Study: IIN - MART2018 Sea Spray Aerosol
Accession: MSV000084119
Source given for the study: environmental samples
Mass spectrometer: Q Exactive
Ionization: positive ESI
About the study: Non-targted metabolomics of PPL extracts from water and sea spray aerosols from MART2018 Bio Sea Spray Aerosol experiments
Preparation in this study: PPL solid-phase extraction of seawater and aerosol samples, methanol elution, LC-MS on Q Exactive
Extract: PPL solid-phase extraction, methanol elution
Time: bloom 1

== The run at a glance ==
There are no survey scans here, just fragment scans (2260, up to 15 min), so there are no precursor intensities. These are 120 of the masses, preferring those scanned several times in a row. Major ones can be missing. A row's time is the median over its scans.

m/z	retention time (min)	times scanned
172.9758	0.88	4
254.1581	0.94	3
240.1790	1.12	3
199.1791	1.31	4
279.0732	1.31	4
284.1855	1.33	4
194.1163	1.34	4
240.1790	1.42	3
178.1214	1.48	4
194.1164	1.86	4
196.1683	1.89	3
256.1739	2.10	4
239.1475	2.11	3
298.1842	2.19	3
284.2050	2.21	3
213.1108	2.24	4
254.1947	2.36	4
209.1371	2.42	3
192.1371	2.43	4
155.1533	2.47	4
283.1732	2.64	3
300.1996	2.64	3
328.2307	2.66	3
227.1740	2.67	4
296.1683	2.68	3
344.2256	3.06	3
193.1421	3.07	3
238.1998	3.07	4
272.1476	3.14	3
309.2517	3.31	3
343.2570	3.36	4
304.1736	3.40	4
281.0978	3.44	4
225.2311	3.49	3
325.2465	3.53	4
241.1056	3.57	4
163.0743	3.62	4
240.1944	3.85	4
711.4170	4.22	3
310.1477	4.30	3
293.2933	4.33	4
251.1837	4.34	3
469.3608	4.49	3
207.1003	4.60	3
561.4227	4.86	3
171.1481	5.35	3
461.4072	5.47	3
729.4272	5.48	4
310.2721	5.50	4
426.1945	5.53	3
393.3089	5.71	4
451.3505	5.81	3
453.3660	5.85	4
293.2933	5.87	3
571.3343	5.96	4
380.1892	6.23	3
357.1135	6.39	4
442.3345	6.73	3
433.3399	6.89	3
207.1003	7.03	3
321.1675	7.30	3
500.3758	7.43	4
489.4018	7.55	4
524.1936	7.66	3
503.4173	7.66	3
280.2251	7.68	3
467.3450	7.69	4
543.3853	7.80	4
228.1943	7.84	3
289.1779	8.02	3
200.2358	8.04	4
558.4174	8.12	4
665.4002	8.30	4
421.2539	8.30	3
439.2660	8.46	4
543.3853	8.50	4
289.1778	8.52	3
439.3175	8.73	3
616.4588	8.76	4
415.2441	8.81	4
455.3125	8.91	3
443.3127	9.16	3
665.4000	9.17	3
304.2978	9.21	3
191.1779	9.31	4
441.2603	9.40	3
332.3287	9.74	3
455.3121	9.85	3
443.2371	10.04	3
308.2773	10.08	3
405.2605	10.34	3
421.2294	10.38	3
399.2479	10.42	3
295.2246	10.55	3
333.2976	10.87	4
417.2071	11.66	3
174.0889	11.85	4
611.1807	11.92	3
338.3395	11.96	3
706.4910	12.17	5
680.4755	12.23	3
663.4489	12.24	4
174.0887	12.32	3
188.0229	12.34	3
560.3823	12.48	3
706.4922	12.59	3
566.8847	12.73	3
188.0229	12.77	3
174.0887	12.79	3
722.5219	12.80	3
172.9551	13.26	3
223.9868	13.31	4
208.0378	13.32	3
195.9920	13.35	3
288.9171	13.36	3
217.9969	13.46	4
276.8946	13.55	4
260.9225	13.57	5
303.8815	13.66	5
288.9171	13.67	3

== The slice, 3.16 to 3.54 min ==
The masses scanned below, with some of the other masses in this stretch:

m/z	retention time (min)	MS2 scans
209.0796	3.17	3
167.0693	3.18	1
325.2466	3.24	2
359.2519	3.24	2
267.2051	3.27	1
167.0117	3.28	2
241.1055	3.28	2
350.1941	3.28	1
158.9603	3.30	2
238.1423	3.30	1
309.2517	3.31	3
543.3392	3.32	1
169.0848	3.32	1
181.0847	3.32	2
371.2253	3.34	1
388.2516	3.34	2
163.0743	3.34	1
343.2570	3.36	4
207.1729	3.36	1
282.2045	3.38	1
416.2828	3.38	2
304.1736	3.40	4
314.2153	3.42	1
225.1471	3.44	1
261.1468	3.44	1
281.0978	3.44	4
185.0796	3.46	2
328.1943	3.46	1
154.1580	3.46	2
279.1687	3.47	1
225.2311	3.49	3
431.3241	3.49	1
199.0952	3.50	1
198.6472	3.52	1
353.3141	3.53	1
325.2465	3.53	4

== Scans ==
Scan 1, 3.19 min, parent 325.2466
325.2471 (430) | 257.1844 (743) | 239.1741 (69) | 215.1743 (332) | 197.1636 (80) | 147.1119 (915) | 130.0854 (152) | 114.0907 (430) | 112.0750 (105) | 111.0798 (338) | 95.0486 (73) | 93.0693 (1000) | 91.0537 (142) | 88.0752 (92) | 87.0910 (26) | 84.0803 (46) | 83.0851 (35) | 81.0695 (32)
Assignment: The ion is C18H33N2O3+.
Annotated peaks:
325.2471 precursor
257.1844 C13H25N2O3+ (C5H8 lost)
239.1741 C13H23N2O2+ (C5H10O lost)
215.1743 C11H23N2O2+
197.1636 C11H21N2O+
147.1119 C6H15N2O2+
130.0854 C6H12NO2+
114.0907 C6H12NO+
112.0750 C6H10NO+
111.0798 C7H11O+
95.0486 C6H7O+
93.0693 C7H9+
91.0537 C7H7+
88.0752 C4H10NO+
84.0803 C5H10N+

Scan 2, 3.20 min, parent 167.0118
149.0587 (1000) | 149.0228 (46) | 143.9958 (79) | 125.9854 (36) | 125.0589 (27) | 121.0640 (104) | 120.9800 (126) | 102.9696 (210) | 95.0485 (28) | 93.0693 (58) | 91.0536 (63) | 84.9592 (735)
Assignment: Reads as inorganic or metal-containing ion. A better scan would help confirm this.

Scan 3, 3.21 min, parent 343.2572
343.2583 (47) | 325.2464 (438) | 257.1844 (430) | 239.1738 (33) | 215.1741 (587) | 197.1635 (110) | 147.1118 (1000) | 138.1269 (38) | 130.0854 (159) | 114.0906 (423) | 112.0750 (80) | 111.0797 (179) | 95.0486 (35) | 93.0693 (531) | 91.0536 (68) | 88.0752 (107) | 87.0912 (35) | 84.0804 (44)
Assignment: C18H35N2O4+; most likely C18H34N2O4 as [M+H]+. No structure assigned.
Annotated peaks:
343.2583 precursor
325.2464 C18H33N2O3+ (H2O lost)
257.1844 C13H25N2O3+ (C5H10O lost)
215.1741 C11H23N2O2+
197.1635 C11H21N2O+
147.1118 C6H15N2O2+
130.0854 C6H12NO2+
114.0906 C6H12NO+
112.0750 C6H10NO+
111.0797 C7H11O+
93.0693 C7H9+
91.0536 C7H7+
88.0752 C4H10NO+
84.0804 C5H10N+

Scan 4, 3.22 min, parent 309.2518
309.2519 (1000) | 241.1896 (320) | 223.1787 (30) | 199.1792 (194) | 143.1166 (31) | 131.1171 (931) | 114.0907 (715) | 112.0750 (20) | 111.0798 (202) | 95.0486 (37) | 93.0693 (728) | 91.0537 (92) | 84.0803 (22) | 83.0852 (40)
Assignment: The ion is C18H33N2O2+.
Annotated peaks:
309.2519 precursor
241.1896 C13H25N2O2+ (C5H8 lost)
199.1792 C11H23N2O+
131.1171 C6H15N2O+
114.0907 C6H12NO+
111.0798 C7H11O+
93.0693 C7H9+
91.0537 C7H7+
83.0852 C6H11+

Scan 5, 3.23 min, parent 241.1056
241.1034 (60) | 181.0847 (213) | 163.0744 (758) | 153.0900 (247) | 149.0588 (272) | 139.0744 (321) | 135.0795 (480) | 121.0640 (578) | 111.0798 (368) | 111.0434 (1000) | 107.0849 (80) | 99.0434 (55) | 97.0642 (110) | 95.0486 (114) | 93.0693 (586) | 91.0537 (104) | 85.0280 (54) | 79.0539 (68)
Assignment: The ion is C12H17O5+.
Annotated peaks:
241.1034 precursor
181.0847 C10H13O3+ (C2H4O2 lost)
163.0744 C10H11O2+ (C2H6O3 lost)
153.0900 C9H13O2+ (C3H4O3 lost)
149.0588 C9H9O2+ (C3H8O3 lost)
139.0744 C8H11O2+
135.0795 C9H11O+
121.0640 C8H9O+
111.0798 C7H11O+
111.0434 C6H7O2+
107.0849 C8H11+
99.0434 C5H7O2+
97.0642 C6H9O+
95.0486 C6H7O+
93.0693 C7H9+
91.0537 C7H7+
85.0280 C4H5O2+
79.0539 C6H7+

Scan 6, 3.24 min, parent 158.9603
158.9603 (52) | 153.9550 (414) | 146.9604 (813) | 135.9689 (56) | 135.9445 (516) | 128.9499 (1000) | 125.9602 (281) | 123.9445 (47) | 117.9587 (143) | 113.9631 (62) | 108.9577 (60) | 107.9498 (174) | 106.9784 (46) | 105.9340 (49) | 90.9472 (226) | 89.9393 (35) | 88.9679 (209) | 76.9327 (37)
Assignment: Reads as inorganic or metal-containing ion.

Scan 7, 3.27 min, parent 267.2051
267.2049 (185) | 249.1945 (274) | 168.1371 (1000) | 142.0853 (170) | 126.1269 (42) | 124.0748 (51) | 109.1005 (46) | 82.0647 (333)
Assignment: C15H27N2O2+; most likely C15H26N2O2 as [M+H]+. No structure assigned.
Annotated peaks:
267.2049 precursor
249.1945 C15H25N2O+ (H2O lost)
168.1371 C10H18NO+ (C5H9NO lost)
142.0853 C7H12NO2+
126.1269 C8H16N+
124.0748 C7H10NO+
109.1005 C8H13+
82.0647 C5H8N+

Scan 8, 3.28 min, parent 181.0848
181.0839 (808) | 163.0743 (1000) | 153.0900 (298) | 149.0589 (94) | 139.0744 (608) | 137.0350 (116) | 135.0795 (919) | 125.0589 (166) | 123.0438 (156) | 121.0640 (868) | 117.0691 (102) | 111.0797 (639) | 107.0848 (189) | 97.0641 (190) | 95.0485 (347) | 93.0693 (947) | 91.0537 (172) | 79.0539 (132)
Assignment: The ion is C10H13O3+.
Annotated peaks:
181.0839 precursor
163.0743 C10H11O2+ (H2O lost)
153.0900 C9H13O2+ (CO lost)
149.0589 C9H9O2+ (CH4O lost)
139.0744 C8H11O2+ (C2H2O lost)
135.0795 C9H11O+ (CH2O2 lost)
125.0589 C7H9O2+ (C3H4O lost)
123.0438 C7H7O2+ (C3H6O lost)
121.0640 C8H9O+ (C2H4O2 lost)
117.0691 C9H9+ (CH2O2 + H2O lost)
111.0797 C7H11O+ (C3H2O2 lost)
107.0848 C8H11+ (C2H2O3 lost)
97.0641 C6H9O+ (C4H4O2 lost)
95.0485 C6H7O+ (C4H6O2 lost)
93.0693 C7H9+ (C3H4O3 lost)
91.0537 C7H7+ (C3H6O3 lost)
79.0539 C6H7+

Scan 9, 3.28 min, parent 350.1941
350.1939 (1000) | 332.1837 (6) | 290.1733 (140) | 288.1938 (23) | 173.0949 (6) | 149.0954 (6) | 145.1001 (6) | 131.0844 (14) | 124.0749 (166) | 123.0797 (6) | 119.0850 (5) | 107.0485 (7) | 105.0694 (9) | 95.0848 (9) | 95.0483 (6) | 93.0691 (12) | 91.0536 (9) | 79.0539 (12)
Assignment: Best ion formula, uncertain: C19H28NO5+.
Annotated peaks:
350.1939 precursor
290.1733 C17H24NO3+ (C2H4O2 lost)
288.1938 C18H26NO2+ (CH2O3 lost)
131.0844 C10H11+
124.0749 C7H10NO+
107.0485 C7H7O+
105.0694 C8H9+
95.0848 C7H11+
93.0691 C7H9+
91.0536 C7H7+
79.0539 C6H7+

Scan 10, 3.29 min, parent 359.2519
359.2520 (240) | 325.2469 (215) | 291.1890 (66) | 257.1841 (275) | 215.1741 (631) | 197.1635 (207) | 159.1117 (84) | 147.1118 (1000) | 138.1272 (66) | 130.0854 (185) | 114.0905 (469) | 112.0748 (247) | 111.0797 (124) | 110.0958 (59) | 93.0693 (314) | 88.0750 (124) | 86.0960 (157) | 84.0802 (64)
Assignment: Best ion formula, uncertain: C18H35N2O5+.
Annotated peaks:
359.2520 precursor
291.1890 C13H27N2O5+ (C5H8 lost)
257.1841 C13H25N2O3+
215.1741 C11H23N2O2+
197.1635 C11H21N2O+
159.1117 C7H15N2O2+
147.1118 C6H15N2O2+
138.1272 C9H16N+
130.0854 C6H12NO2+
114.0905 C6H12NO+
112.0748 C6H10NO+
111.0797 C7H11O+
110.0958 C7H12N+
93.0693 C7H9+
88.0750 C4H10NO+
86.0960 C5H12N+
84.0802 C5H10N+

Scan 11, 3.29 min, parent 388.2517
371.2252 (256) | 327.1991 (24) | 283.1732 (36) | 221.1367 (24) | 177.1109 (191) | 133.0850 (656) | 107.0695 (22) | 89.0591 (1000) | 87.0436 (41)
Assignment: Octaethylene glycol, OCCOCCOCCOCCOCCOCCOCCOCCO; C16H34O9, [M+NH4]+. No standard was run.
Candidates for C16H34O9 [M+NH4]+, with the chance of each:
Octaethylene glycol, OCCOCCOCCOCCOCCOCCOCCOCCO: 0.91
other: 0.09
Annotated peaks:
371.2252 C16H35O9+ (NH3 lost)
177.1109 C8H17O4+ (piece *CCOCCOCCOCCO)
133.0850 C6H13O3+ (piece *CCOCCOCCO)
89.0591 C4H9O2+ (piece *CCOCCO)
87.0436 C4H7O2+

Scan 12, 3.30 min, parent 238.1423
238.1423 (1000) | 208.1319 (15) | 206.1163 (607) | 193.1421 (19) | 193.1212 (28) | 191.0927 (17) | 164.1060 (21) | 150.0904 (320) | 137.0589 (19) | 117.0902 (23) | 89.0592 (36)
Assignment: The ion is C13H20NO3+.
Annotated peaks:
238.1423 precursor
206.1163 C12H16NO2+ (CH4O lost)
193.1212 C12H17O2+ (CH3NO lost)
150.0904 C9H12NO+ (C4H8O2 lost)

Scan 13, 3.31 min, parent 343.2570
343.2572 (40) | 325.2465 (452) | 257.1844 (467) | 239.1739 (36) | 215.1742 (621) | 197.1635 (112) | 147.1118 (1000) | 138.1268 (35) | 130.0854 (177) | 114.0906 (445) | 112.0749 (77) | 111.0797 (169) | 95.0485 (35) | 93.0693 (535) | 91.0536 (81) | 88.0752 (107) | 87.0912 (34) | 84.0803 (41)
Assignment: C18H35N2O4+; most likely C18H34N2O4 as [M+H]+. No structure assigned.
Annotated peaks:
343.2572 precursor
325.2465 C18H33N2O3+ (H2O lost)
257.1844 C13H25N2O3+ (C5H10O lost)
215.1742 C11H23N2O2+
197.1635 C11H21N2O+
147.1118 C6H15N2O2+
130.0854 C6H12NO2+
114.0906 C6H12NO+
112.0749 C6H10NO+
111.0797 C7H11O+
93.0693 C7H9+
91.0536 C7H7+
88.0752 C4H10NO+
84.0803 C5H10N+

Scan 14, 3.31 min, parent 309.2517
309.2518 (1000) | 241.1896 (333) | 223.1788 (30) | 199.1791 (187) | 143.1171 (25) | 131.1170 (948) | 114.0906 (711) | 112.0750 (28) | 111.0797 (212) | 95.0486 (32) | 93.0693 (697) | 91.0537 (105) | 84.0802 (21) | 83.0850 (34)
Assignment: The ion is C18H33N2O2+.
Annotated peaks:
309.2518 precursor
241.1896 C13H25N2O2+ (C5H8 lost)
199.1791 C11H23N2O+
131.1170 C6H15N2O+
114.0906 C6H12NO+
111.0797 C7H11O+
93.0693 C7H9+
91.0537 C7H7+

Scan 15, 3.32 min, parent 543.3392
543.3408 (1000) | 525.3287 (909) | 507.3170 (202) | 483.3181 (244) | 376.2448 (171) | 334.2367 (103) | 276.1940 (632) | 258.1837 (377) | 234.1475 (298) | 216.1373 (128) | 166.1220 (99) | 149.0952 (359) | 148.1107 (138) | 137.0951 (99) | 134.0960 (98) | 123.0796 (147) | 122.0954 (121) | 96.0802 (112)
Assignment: The ion is C31H47N2O6+.
Annotated peaks:
543.3408 precursor
525.3287 C31H45N2O5+ (H2O lost)
507.3170 C31H43N2O4+ (2 H2O lost)
483.3181 C29H43N2O4+ (C2H4O2 lost)
376.2448 C22H34NO4+
276.1940 C17H26NO2+
258.1837 C17H24NO+
234.1475 C14H20NO2+
216.1373 C14H18NO+
166.1220 C10H16NO+
149.0952 C10H13O+
148.1107 C10H14N+
137.0951 C9H13O+
134.0960 C9H12N+
123.0796 C8H11O+
122.0954 C8H12N+
96.0802 C6H10N+

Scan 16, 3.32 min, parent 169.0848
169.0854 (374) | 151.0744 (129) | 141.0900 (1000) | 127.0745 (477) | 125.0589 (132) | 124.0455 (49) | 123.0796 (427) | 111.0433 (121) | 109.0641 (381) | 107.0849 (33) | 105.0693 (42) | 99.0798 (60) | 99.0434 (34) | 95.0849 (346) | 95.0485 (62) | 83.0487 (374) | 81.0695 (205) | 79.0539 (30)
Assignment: The ion is C9H13O3+.
Candidates, with the chance of each:
4,7-dioxononanoic acid, CCC(=O)CCC(=O)CCC(=O)O as [M+H-H2O]+: 0.07
Epoxyoxophorone, CC1(C)CC(=O)C2OC2(C)C1=O as [M+H]+: 0.04
other: 0.89
Annotated peaks:
169.0854 precursor
151.0744 C9H11O2+ (H2O lost)
141.0900 C8H13O2+ (CO lost)
127.0745 C7H11O2+ (C2H2O lost)
125.0589 C7H9O2+ (C2H4O lost)
123.0796 C8H11O+ (CH2O2 lost)
111.0433 C6H7O2+ (C3H6O lost)
109.0641 C7H9O+ (C2H4O2 lost)
105.0693 C8H9+ (CH2O2 + H2O lost)
99.0798 C6H11O+ (C3H2O2 lost)
95.0849 C7H11+ (C2H2O3 lost)
95.0485 C6H7O+ (C3H6O2 lost)
83.0487 C5H7O+ (C4H6O2 lost)
81.0695 C6H9+ (C3H4O3 lost)

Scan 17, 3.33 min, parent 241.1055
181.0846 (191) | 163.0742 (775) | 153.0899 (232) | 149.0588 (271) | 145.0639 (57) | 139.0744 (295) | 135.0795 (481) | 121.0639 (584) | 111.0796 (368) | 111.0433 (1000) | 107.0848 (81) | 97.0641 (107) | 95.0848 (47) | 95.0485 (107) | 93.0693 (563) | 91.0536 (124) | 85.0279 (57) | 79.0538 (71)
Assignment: The ion is C12H17O5+.
Annotated peaks:
181.0846 C10H13O3+ (C2H4O2 lost)
163.0742 C10H11O2+ (C2H6O3 lost)
153.0899 C9H13O2+ (C3H4O3 lost)
149.0588 C9H9O2+ (C3H8O3 lost)
145.0639 C10H9O+
139.0744 C8H11O2+
135.0795 C9H11O+
121.0639 C8H9O+
111.0796 C7H11O+
111.0433 C6H7O2+
107.0848 C8H11+
97.0641 C6H9O+
95.0848 C7H11+
95.0485 C6H7O+
93.0693 C7H9+
91.0536 C7H7+
85.0279 C4H5O2+
79.0538 C6H7+

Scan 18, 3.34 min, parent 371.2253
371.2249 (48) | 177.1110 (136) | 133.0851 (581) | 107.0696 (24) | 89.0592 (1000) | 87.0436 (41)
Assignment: Elutes with scan 11, and together they fit one molecule, C16H34O9, as [M+NH4]+ there and [M+H]+ here. The ion is then C16H35O9+.
Annotated peaks:
371.2249 precursor
177.1110 C8H17O4+
133.0851 C6H13O3+
89.0592 C4H9O2+
87.0436 C4H7O2+

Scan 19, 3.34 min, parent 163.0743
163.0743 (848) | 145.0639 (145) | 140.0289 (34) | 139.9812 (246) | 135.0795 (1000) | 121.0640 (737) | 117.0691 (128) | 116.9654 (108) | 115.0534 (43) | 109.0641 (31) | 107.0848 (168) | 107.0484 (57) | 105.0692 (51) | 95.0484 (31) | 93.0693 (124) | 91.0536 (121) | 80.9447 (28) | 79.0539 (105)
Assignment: The ion is C10H11O2+.
Annotated peaks:
163.0743 precursor
145.0639 C10H9O+ (H2O lost)
135.0795 C9H11O+ (CO lost)
121.0640 C8H9O+ (C2H2O lost)
117.0691 C9H9+ (CH2O2 lost)
115.0534 C9H7+ (CH4O2 lost)
107.0848 C8H11+ (C2O2 lost)
107.0484 C7H7O+ (C3H4O lost)
105.0692 C8H9+ (C2H2O2 lost)
93.0693 C7H9+ (C3H2O2 lost)
91.0536 C7H7+ (C3H4O2 lost)
79.0539 C6H7+ (C4H4O2 lost)

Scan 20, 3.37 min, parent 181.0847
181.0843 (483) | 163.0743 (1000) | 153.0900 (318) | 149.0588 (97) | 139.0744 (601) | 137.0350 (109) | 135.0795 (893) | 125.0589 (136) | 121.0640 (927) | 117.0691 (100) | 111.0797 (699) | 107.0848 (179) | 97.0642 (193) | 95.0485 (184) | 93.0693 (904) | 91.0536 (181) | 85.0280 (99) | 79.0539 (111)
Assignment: The ion is C10H13O3+.
Annotated peaks:
181.0843 precursor
163.0743 C10H11O2+ (H2O lost)
153.0900 C9H13O2+ (CO lost)
149.0588 C9H9O2+ (CH4O lost)
139.0744 C8H11O2+ (C2H2O lost)
135.0795 C9H11O+ (CH2O2 lost)
125.0589 C7H9O2+ (C3H4O lost)
121.0640 C8H9O+ (C2H4O2 lost)
117.0691 C9H9+ (CH2O2 + H2O lost)
111.0797 C7H11O+ (C3H2O2 lost)
107.0848 C8H11+ (C2H2O3 lost)
97.0642 C6H9O+ (C4H4O2 lost)
95.0485 C6H7O+ (C4H6O2 lost)
93.0693 C7H9+ (C3H4O3 lost)
91.0536 C7H7+ (C3H6O3 lost)
85.0280 C4H5O2+ (C6H8O lost)
79.0539 C6H7+

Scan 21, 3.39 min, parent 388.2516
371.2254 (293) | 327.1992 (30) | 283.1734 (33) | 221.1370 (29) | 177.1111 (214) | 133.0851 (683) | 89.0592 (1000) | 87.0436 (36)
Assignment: Octaethylene glycol, OCCOCCOCCOCCOCCOCCOCCOCCO; C16H34O9, [M+NH4]+. No standard was run.
Candidates for C16H34O9 [M+NH4]+, with the chance of each:
Octaethylene glycol, OCCOCCOCCOCCOCCOCCOCCOCCO: 0.92
other: 0.08
Annotated peaks:
371.2254 C16H35O9+ (NH3 lost)
177.1111 C8H17O4+ (piece *CCOCCOCCOCCO)
133.0851 C6H13O3+ (piece *CCOCCOCCO)
89.0592 C4H9O2+ (piece *CCOCCO)

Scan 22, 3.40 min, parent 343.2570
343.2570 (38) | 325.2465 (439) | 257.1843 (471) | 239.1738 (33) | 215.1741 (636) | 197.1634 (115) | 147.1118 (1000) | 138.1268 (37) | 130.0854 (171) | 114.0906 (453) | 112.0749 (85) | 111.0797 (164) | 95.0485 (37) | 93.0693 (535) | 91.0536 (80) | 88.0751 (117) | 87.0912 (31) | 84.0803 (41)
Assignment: C18H35N2O4+; most likely C18H34N2O4 as [M+H]+. No structure assigned.
Annotated peaks:
343.2570 precursor
325.2465 C18H33N2O3+ (H2O lost)
257.1843 C13H25N2O3+ (C5H10O lost)
215.1741 C11H23N2O2+
197.1634 C11H21N2O+
147.1118 C6H15N2O2+
130.0854 C6H12NO2+
114.0906 C6H12NO+
112.0749 C6H10NO+
111.0797 C7H11O+
93.0693 C7H9+
91.0536 C7H7+
88.0751 C4H10NO+
84.0803 C5H10N+

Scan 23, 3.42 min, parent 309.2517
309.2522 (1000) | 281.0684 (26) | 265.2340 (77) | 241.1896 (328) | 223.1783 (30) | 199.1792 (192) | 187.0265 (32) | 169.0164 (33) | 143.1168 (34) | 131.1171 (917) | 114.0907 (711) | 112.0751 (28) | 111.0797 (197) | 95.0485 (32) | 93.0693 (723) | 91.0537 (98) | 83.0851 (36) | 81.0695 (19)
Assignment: The ion is C18H33N2O2+.
Annotated peaks:
309.2522 precursor
241.1896 C13H25N2O2+ (C5H8 lost)
199.1792 C11H23N2O+
131.1171 C6H15N2O+
114.0907 C6H12NO+
111.0797 C7H11O+
93.0693 C7H9+
91.0537 C7H7+

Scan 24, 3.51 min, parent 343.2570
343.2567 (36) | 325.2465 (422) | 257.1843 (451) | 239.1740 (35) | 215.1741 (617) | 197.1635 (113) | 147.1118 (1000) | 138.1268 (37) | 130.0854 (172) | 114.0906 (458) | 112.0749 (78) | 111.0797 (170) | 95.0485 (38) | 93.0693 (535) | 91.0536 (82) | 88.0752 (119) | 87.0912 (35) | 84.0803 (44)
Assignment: C18H35N2O4+; most likely C18H34N2O4 as [M+H]+. No structure assigned.
Annotated peaks:
343.2567 precursor
325.2465 C18H33N2O3+ (H2O lost)
257.1843 C13H25N2O3+ (C5H10O lost)
215.1741 C11H23N2O2+
197.1635 C11H21N2O+
147.1118 C6H15N2O2+
130.0854 C6H12NO2+
114.0906 C6H12NO+
112.0749 C6H10NO+
111.0797 C7H11O+
93.0693 C7H9+
91.0536 C7H7+
88.0752 C4H10NO+
84.0803 C5H10N+

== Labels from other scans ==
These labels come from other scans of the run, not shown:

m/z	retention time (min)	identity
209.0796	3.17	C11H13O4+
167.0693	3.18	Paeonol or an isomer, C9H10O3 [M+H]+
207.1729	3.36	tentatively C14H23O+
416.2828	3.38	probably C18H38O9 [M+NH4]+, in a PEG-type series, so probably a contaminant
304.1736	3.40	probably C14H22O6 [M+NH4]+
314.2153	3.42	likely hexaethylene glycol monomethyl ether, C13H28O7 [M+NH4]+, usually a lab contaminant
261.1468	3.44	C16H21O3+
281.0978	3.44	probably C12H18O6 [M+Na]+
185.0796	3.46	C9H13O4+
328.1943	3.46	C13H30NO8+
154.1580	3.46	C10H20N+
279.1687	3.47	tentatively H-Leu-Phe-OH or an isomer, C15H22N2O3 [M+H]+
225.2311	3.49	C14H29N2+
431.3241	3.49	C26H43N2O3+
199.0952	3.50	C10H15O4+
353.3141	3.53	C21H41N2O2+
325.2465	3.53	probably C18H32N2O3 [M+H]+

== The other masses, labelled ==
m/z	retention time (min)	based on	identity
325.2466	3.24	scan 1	C18H33N2O3+
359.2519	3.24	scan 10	tentatively C18H35N2O5+
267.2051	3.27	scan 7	probably C15H26N2O2 [M+H]+
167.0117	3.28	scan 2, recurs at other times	probably an inorganic or metal-containing ion (perhaps background, or a peak's tail)
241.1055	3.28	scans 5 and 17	C12H17O5+
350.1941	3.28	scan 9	tentatively C19H28NO5+
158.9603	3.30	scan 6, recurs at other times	probably an inorganic or metal-containing ion (perhaps background, or a peak's tail)
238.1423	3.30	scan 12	C13H20NO3+
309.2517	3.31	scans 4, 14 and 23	C18H33N2O2+
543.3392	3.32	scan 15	C31H47N2O6+
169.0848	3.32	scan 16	C9H13O3+
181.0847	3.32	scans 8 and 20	C10H13O3+
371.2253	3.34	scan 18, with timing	probably [M+H]+ of the molecule that gives 388.2516 (Octaethylene glycol), usually a lab contaminant
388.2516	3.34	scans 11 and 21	Octaethylene glycol, C16H34O9 [M+NH4]+, usually a lab contaminant
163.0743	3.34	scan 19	C10H11O2+
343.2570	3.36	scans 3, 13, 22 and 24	probably C18H34N2O4 [M+H]+
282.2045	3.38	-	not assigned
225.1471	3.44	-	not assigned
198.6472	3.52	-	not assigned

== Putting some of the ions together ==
- At 3.34 min, 2 masses probably come from one molecule, Octaethylene glycol (C16H34O9), usually a lab contaminant: 388.2516 [M+NH4]+ and 371.2253 [M+H]+.